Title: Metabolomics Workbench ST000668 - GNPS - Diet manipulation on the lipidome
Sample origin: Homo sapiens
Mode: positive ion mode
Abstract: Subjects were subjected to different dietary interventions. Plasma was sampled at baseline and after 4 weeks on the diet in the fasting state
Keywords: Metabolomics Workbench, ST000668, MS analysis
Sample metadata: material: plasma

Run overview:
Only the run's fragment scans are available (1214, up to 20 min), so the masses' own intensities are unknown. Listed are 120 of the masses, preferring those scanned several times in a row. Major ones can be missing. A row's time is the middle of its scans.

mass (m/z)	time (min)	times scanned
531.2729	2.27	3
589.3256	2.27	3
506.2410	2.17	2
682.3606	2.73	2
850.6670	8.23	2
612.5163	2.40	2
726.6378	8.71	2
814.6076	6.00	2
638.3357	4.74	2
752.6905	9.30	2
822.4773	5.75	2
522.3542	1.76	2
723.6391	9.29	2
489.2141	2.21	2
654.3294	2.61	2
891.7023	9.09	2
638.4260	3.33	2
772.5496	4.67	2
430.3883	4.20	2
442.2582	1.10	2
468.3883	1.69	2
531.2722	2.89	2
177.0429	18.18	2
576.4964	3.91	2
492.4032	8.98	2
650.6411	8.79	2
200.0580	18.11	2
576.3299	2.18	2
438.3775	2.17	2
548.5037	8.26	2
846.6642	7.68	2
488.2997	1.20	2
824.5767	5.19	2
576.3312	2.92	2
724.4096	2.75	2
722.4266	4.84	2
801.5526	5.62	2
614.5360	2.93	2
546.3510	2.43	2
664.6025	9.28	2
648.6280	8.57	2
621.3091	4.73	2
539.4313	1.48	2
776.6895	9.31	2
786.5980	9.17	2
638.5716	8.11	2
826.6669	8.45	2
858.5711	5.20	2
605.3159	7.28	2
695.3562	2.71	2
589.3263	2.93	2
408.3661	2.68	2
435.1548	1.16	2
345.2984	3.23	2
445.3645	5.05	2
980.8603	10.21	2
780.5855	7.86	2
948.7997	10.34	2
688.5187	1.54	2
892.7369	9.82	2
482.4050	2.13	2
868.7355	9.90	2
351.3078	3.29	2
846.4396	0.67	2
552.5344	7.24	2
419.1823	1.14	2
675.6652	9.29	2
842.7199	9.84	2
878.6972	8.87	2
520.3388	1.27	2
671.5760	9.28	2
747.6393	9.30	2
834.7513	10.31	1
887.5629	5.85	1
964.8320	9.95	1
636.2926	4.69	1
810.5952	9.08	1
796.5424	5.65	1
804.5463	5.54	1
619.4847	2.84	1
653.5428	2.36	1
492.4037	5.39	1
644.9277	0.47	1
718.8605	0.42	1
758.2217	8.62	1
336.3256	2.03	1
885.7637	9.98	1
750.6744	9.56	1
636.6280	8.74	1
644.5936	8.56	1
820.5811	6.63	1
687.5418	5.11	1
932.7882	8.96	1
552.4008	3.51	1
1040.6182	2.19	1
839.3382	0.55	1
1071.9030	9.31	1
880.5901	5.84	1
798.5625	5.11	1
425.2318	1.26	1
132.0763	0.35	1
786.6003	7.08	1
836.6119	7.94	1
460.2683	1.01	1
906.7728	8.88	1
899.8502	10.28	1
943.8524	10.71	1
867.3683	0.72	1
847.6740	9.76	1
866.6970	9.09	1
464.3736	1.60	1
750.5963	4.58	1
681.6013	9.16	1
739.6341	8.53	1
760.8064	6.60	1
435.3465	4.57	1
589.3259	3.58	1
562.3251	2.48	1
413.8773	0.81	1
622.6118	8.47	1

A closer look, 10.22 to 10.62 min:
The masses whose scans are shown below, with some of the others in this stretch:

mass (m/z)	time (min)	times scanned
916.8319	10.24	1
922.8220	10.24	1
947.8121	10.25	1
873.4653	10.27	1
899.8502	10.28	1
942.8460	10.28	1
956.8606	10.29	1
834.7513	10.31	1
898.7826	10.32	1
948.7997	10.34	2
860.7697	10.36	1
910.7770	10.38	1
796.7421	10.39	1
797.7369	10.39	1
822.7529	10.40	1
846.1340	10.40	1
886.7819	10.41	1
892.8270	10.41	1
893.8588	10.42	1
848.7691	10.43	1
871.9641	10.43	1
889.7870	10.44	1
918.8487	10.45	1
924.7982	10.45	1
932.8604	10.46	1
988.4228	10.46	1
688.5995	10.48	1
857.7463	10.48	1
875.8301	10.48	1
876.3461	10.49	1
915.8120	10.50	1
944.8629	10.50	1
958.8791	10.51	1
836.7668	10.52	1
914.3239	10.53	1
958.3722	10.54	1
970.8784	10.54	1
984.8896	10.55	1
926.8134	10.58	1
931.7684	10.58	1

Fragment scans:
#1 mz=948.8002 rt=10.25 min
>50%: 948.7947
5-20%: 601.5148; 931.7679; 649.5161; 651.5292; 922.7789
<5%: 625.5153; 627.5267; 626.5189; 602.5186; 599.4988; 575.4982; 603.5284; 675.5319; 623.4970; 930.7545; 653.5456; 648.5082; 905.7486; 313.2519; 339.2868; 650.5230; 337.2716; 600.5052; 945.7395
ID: Composition C61H106NO6+; not identified further.

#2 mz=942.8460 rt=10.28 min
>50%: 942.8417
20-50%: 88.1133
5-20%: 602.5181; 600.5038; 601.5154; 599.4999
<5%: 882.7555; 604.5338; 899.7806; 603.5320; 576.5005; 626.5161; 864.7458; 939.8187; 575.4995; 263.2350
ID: Composition C60H112NO6+; not identified further. Confidence 0.92. Likely class: Glycerolipids.
Assigned peaks: 576.5005 C36H66NO4+ | 599.4999 C39H67O4+ | 601.5154 C39H69O4+ | 602.5181 C38H68NO4+ | 603.5320 C39H71O4+ | 604.5338 C38H70NO4+ | 942.8417 C60H112NO6+ (precursor)

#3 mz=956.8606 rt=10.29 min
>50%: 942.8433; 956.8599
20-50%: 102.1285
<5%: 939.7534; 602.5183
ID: Tentative composition C61H114NO6+. This scan alone may not settle the call. Confidence 0.84.
Assigned peaks: 942.8433 C60H112NO6+ | 956.8599 C61H114NO6+ (precursor)

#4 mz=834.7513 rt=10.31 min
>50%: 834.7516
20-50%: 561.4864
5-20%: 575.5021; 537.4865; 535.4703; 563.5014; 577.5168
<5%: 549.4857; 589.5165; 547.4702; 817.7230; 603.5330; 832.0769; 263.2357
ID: [M+NH4]+ of TG 49:2, C52H96O6 (rule-based lipid annotation).
Assigned peaks: 535.4703 C34H63O4+ | 537.4865 C34H65O4+ | 547.4702 C35H63O4+ | 549.4857 C35H65O4+ | 561.4864 C36H65O4+ | 563.5014 C36H67O4+ | 575.5021 C37H67O4+ | 577.5168 C37H69O4+ | 589.5165 C38H69O4+ | 603.5330 C39H71O4+ | 817.7230 C52H97O6+ | 834.7516 C52H100NO6+ (precursor)

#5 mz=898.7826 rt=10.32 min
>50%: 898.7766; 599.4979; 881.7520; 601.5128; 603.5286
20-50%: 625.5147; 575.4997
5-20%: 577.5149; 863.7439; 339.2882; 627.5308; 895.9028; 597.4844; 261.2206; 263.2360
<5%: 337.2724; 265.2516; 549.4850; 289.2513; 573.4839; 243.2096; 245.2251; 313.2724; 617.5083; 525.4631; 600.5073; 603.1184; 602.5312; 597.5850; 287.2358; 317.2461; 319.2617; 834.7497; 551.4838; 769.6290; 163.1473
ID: Formula only (level 4): ion C57H104NO6+; adduct uncertain.
Assigned peaks: 261.2206 C18H29O+ | 263.2360 C18H31O+ | 337.2724 C21H37O3+ | 339.2882 C21H39O3+ | 575.4997 C37H67O4+ | 577.5149 C37H69O4+ | 597.4844 C39H65O4+ | 625.5147 C41H69O4+ | 627.5308 C41H71O4+ | 863.7439 C57H99O5+ | 898.7766 C57H104NO6+ (precursor)

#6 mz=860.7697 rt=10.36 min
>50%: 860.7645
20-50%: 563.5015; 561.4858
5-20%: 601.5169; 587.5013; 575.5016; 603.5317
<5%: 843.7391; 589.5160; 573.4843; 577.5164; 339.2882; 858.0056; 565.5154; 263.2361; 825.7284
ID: [M+NH4]+ of TG 51:3, C54H98O6 (rule-based lipid annotation). Sum composition; the individual chains are not resolved.
Assigned peaks: 561.4858 C36H65O4+ | 563.5015 C36H67O4+ | 573.4843 C37H65O4+ | 575.5016 C37H67O4+ | 577.5164 C37H69O4+ | 587.5013 C38H67O4+ | 589.5160 C38H69O4+ | 601.5169 C39H69O4+ | 603.5317 C39H71O4+ | 843.7391 C54H99O6+ | 860.7645 C54H102NO6+ (precursor)

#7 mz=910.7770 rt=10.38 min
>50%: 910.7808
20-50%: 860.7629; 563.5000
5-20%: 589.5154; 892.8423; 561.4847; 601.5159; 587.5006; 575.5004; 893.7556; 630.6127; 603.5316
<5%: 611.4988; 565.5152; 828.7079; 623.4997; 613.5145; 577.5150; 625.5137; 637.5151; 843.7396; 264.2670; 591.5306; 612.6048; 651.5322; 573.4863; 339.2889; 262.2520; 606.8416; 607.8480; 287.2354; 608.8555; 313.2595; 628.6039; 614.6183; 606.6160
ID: Composition C58H104NO6+; not identified further. Confidence 0.97. Likely class: Glycerolipids.
Assigned peaks: 264.2670 C18H34N+ | 561.4847 C36H65O4+ | 563.5000 C36H67O4+ | 565.5152 C36H69O4+ | 575.5004 C37H67O4+ | 577.5150 C37H69O4+ | 587.5006 C38H67O4+ | 589.5154 C38H69O4+ | 591.5306 C38H71O4+ | 601.5159 C39H69O4+ | 603.5316 C39H71O4+ | 623.4997 C41H67O4+ | 630.6127 C46H78+• | 637.5151 C42H69O4+ | 651.5322 C43H71O4+ | 828.7079 C52H94NO6+ | 843.7396 C54H99O6+ | 893.7556 C58H101O6+ | 910.7808 C58H104NO6+ (precursor)

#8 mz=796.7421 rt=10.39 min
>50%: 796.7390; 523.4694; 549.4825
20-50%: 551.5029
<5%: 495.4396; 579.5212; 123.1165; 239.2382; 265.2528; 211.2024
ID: triacylglycerol; TG 46:0; C49H94O6; [M+NH4]+.
Assigned peaks: 495.4396 C31H59O4+ | 523.4694 C33H63O4+ | 551.5029 C35H67O4+ | 796.7390 C49H98NO6+ (precursor)

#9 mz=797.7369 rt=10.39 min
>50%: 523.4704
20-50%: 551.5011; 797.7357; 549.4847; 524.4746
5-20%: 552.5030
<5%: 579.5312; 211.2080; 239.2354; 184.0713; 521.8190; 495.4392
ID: Tentative composition C49H98NO6+.

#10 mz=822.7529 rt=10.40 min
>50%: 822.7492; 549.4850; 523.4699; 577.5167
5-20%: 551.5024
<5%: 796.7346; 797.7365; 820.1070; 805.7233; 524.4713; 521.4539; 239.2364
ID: triacylglycerol; TG 48:1; C51H96O6; [M+NH4]+.
Assigned peaks: 523.4699 C33H63O4+ | 549.4850 C35H65O4+ | 551.5024 C35H67O4+ | 577.5167 C37H69O4+ | 822.7492 C51H100NO6+ (precursor)

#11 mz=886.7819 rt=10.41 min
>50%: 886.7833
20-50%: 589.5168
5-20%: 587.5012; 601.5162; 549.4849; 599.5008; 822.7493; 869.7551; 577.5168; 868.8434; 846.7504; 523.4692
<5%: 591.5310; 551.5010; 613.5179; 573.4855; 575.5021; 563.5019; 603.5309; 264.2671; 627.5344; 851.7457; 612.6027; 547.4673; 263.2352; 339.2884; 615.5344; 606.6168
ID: Composition C56H104NO6+; not identified further. Confidence 0.97. Likely class: Glycerolipids. This scan alone may not settle the call.
Assigned peaks: 264.2671 C18H34N+ | 523.4692 C33H63O4+ | 549.4849 C35H65O4+ | 551.5010 C35H67O4+ | 563.5019 C36H67O4+ | 573.4855 C37H65O4+ | 575.5021 C37H67O4+ | 577.5168 C37H69O4+ | 587.5012 C38H67O4+ | 589.5168 C38H69O4+ | 591.5310 C38H71O4+ | 599.5008 C39H67O4+ | 601.5162 C39H69O4+ | 603.5309 C39H71O4+ | 613.5179 C40H69O4+ | 822.7493 C51H100NO6+ | 846.7504 C53H100NO6+ | 869.7551 C56H101O6+ | 886.7833 C56H104NO6+ (precursor)

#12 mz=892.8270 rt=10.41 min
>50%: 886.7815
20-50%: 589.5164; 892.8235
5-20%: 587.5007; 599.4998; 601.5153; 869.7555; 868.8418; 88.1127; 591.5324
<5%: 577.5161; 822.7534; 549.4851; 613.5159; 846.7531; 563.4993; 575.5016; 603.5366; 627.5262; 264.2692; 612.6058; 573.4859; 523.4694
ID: Tentative composition C56H110NO6+. This scan alone may not settle the call. Some main peaks are unassigned, so the spectrum may be mixed.

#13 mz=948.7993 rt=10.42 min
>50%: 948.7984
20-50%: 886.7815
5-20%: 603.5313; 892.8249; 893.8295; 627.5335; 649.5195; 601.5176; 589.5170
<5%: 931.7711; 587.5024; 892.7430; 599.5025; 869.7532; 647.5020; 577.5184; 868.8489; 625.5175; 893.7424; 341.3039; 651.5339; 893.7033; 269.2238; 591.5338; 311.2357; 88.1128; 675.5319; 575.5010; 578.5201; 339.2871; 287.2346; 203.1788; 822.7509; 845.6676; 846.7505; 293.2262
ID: Composition C61H106NO6+; not identified further. Confidence 0.99. Likely class: Glycerolipids.
Assigned peaks: 311.2357 C22H31O+ | 341.3039 C21H41O3+ | 577.5184 C37H69O4+ | 587.5024 C38H67O4+ | 589.5170 C38H69O4+ | 591.5338 C38H71O4+ | 599.5025 C39H67O4+ | 601.5176 C39H69O4+ | 603.5313 C39H71O4+ | 625.5175 C41H69O4+ | 627.5335 C41H71O4+ | 647.5020 C43H67O4+ | 649.5195 C43H69O4+ | 651.5339 C43H71O4+ | 869.7532 C56H101O6+ | 892.7430 C57H98NO6+ | 931.7711 C61H103O6+ | 948.7984 C61H106NO6+ (precursor)

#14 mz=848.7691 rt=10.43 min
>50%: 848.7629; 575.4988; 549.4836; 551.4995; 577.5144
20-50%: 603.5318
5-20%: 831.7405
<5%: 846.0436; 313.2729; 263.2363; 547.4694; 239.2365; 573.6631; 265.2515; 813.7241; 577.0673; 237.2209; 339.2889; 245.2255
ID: triacylglycerol; TG 50:2; C53H98O6; [M+NH4]+.
Assigned peaks: 551.4995 C35H67O4+ | 603.5318 C39H71O4+ | 831.7405 C53H99O6+ | 848.7629 C53H102NO6+ (precursor)

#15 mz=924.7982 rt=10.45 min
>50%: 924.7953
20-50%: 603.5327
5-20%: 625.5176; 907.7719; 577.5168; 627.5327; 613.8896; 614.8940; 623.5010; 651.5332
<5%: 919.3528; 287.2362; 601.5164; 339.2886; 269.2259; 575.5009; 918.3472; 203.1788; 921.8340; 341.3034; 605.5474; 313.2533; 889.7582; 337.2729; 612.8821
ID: [M+NH4]+ of TG 56:6, C59H102O6 (rule-based lipid annotation).
Assigned peaks: 203.1788 C15H23+ | 269.2259 C20H29+ | 287.2362 C20H31O+ | 339.2886 C21H39O3+ | 575.5009 C37H67O4+ | 577.5168 C37H69O4+ | 601.5164 C39H69O4+ | 603.5327 C39H71O4+ | 623.5010 C41H67O4+ | 625.5176 C41H69O4+ | 627.5327 C41H71O4+ | 651.5332 C43H71O4+ | 907.7719 C59H103O6+ | 924.7953 C59H106NO6+ (precursor)

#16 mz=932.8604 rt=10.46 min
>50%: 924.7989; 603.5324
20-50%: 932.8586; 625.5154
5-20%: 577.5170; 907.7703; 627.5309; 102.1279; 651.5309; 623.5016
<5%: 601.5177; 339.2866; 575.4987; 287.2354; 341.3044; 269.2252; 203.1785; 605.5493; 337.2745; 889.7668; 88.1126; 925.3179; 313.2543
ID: Composition C59H114NO6+; not identified further. Some main peaks are unassigned, so the spectrum may be mixed.

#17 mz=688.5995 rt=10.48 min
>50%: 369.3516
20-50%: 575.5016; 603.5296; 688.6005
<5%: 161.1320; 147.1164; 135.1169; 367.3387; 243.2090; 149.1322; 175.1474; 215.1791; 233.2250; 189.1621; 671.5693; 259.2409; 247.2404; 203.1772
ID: Lipid: CE 20:5 (C47H74O2, [M+NH4]+).
Assigned peaks: 369.3516 C27H45+ | 688.6005 C47H78NO2+ (precursor)

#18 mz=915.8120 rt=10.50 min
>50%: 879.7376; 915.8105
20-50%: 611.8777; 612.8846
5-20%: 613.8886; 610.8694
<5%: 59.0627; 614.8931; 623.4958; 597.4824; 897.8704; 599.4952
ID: Tentative composition C57H107N2O6+. Another ion of the same compound would help confirm this. Some main peaks are unassigned, so the spectrum may be mixed.

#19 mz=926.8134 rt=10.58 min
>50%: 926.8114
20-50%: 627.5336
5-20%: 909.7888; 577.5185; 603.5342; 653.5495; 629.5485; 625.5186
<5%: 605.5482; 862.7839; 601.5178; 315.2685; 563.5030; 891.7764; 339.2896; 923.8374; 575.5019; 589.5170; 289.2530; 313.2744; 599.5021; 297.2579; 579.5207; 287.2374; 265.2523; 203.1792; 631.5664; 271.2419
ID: Level 3: TG 56:5 | C59H104O6 | [M+NH4]+. Only the total of carbons and double bonds is known.
Assigned peaks: 315.2685 C22H35O+ | 339.2896 C21H39O3+ | 563.5030 C36H67O4+ | 575.5019 C37H67O4+ | 577.5185 C37H69O4+ | 589.5170 C38H69O4+ | 601.5178 C39H69O4+ | 603.5342 C39H71O4+ | 605.5482 C39H73O4+ | 625.5186 C41H69O4+ | 627.5336 C41H71O4+ | 629.5485 C41H73O4+ | 653.5495 C43H73O4+ | 862.7839 C54H104NO6+ | 891.7764 C59H103O5+ | 909.7888 C59H105O6+ | 926.8114 C59H108NO6+ (precursor)

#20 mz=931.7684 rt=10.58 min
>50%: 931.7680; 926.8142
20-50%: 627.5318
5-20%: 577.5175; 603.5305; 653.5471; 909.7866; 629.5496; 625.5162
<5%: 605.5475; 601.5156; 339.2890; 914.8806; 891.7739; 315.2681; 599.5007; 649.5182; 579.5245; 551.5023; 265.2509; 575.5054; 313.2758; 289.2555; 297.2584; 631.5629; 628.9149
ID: Elutes with scan 19, and together they fit one molecule, C59H104O6, as [M+NH4]+ there and [M+Na]+ here. That would make the ion C59H104NaO6+.

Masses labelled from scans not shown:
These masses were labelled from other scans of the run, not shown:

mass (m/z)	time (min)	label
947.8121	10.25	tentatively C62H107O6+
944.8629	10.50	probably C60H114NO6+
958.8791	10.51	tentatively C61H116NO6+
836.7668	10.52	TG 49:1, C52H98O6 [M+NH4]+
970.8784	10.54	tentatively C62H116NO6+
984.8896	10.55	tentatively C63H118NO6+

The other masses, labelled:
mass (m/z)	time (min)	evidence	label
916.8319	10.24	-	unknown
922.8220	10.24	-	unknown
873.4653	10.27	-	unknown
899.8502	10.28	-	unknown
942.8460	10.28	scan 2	C60H112NO6+
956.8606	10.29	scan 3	tentatively C61H114NO6+
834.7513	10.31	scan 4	TG 49:2, C52H96O6 [M+NH4]+
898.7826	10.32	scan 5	C57H104NO6+
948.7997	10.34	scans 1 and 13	probably C61H106NO6+
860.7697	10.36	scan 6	TG 51:3, C54H98O6 [M+NH4]+
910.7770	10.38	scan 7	C58H104NO6+
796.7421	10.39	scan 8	TG 46:0, C49H94O6 [M+NH4]+
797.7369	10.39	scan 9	perhaps an isotope peak of C49H98NO6+
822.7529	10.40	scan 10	TG 48:1, C51H96O6 [M+NH4]+
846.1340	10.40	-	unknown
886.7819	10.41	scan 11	probably C56H104NO6+
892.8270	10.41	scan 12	tentatively C56H110NO6+ (the spectrum may be mixed)
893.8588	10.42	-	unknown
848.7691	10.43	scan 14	TG 50:2, C53H98O6 [M+NH4]+
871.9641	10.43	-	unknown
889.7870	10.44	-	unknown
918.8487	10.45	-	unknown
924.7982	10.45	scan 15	TG 56:6, C59H102O6 [M+NH4]+
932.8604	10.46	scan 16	probably C59H114NO6+ (the spectrum may be mixed)
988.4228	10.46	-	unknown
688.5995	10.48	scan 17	CE 20:5, C47H74O2 [M+NH4]+
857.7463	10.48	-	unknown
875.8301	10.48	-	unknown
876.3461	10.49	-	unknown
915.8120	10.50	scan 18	tentatively C57H107N2O6+ (the spectrum may be mixed)
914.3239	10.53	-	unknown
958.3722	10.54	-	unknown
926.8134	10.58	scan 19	TG 56:5, C59H104O6 [M+NH4]+
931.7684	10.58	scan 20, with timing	probably [M+Na]+ of the molecule that gives 926.8134 (TG 56:5)

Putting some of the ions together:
- At 10.58 min, 2 masses probably come from one molecule, TG 56:5 (C59H104O6): 926.8134 [M+NH4]+ and 931.7684 [M+Na]+.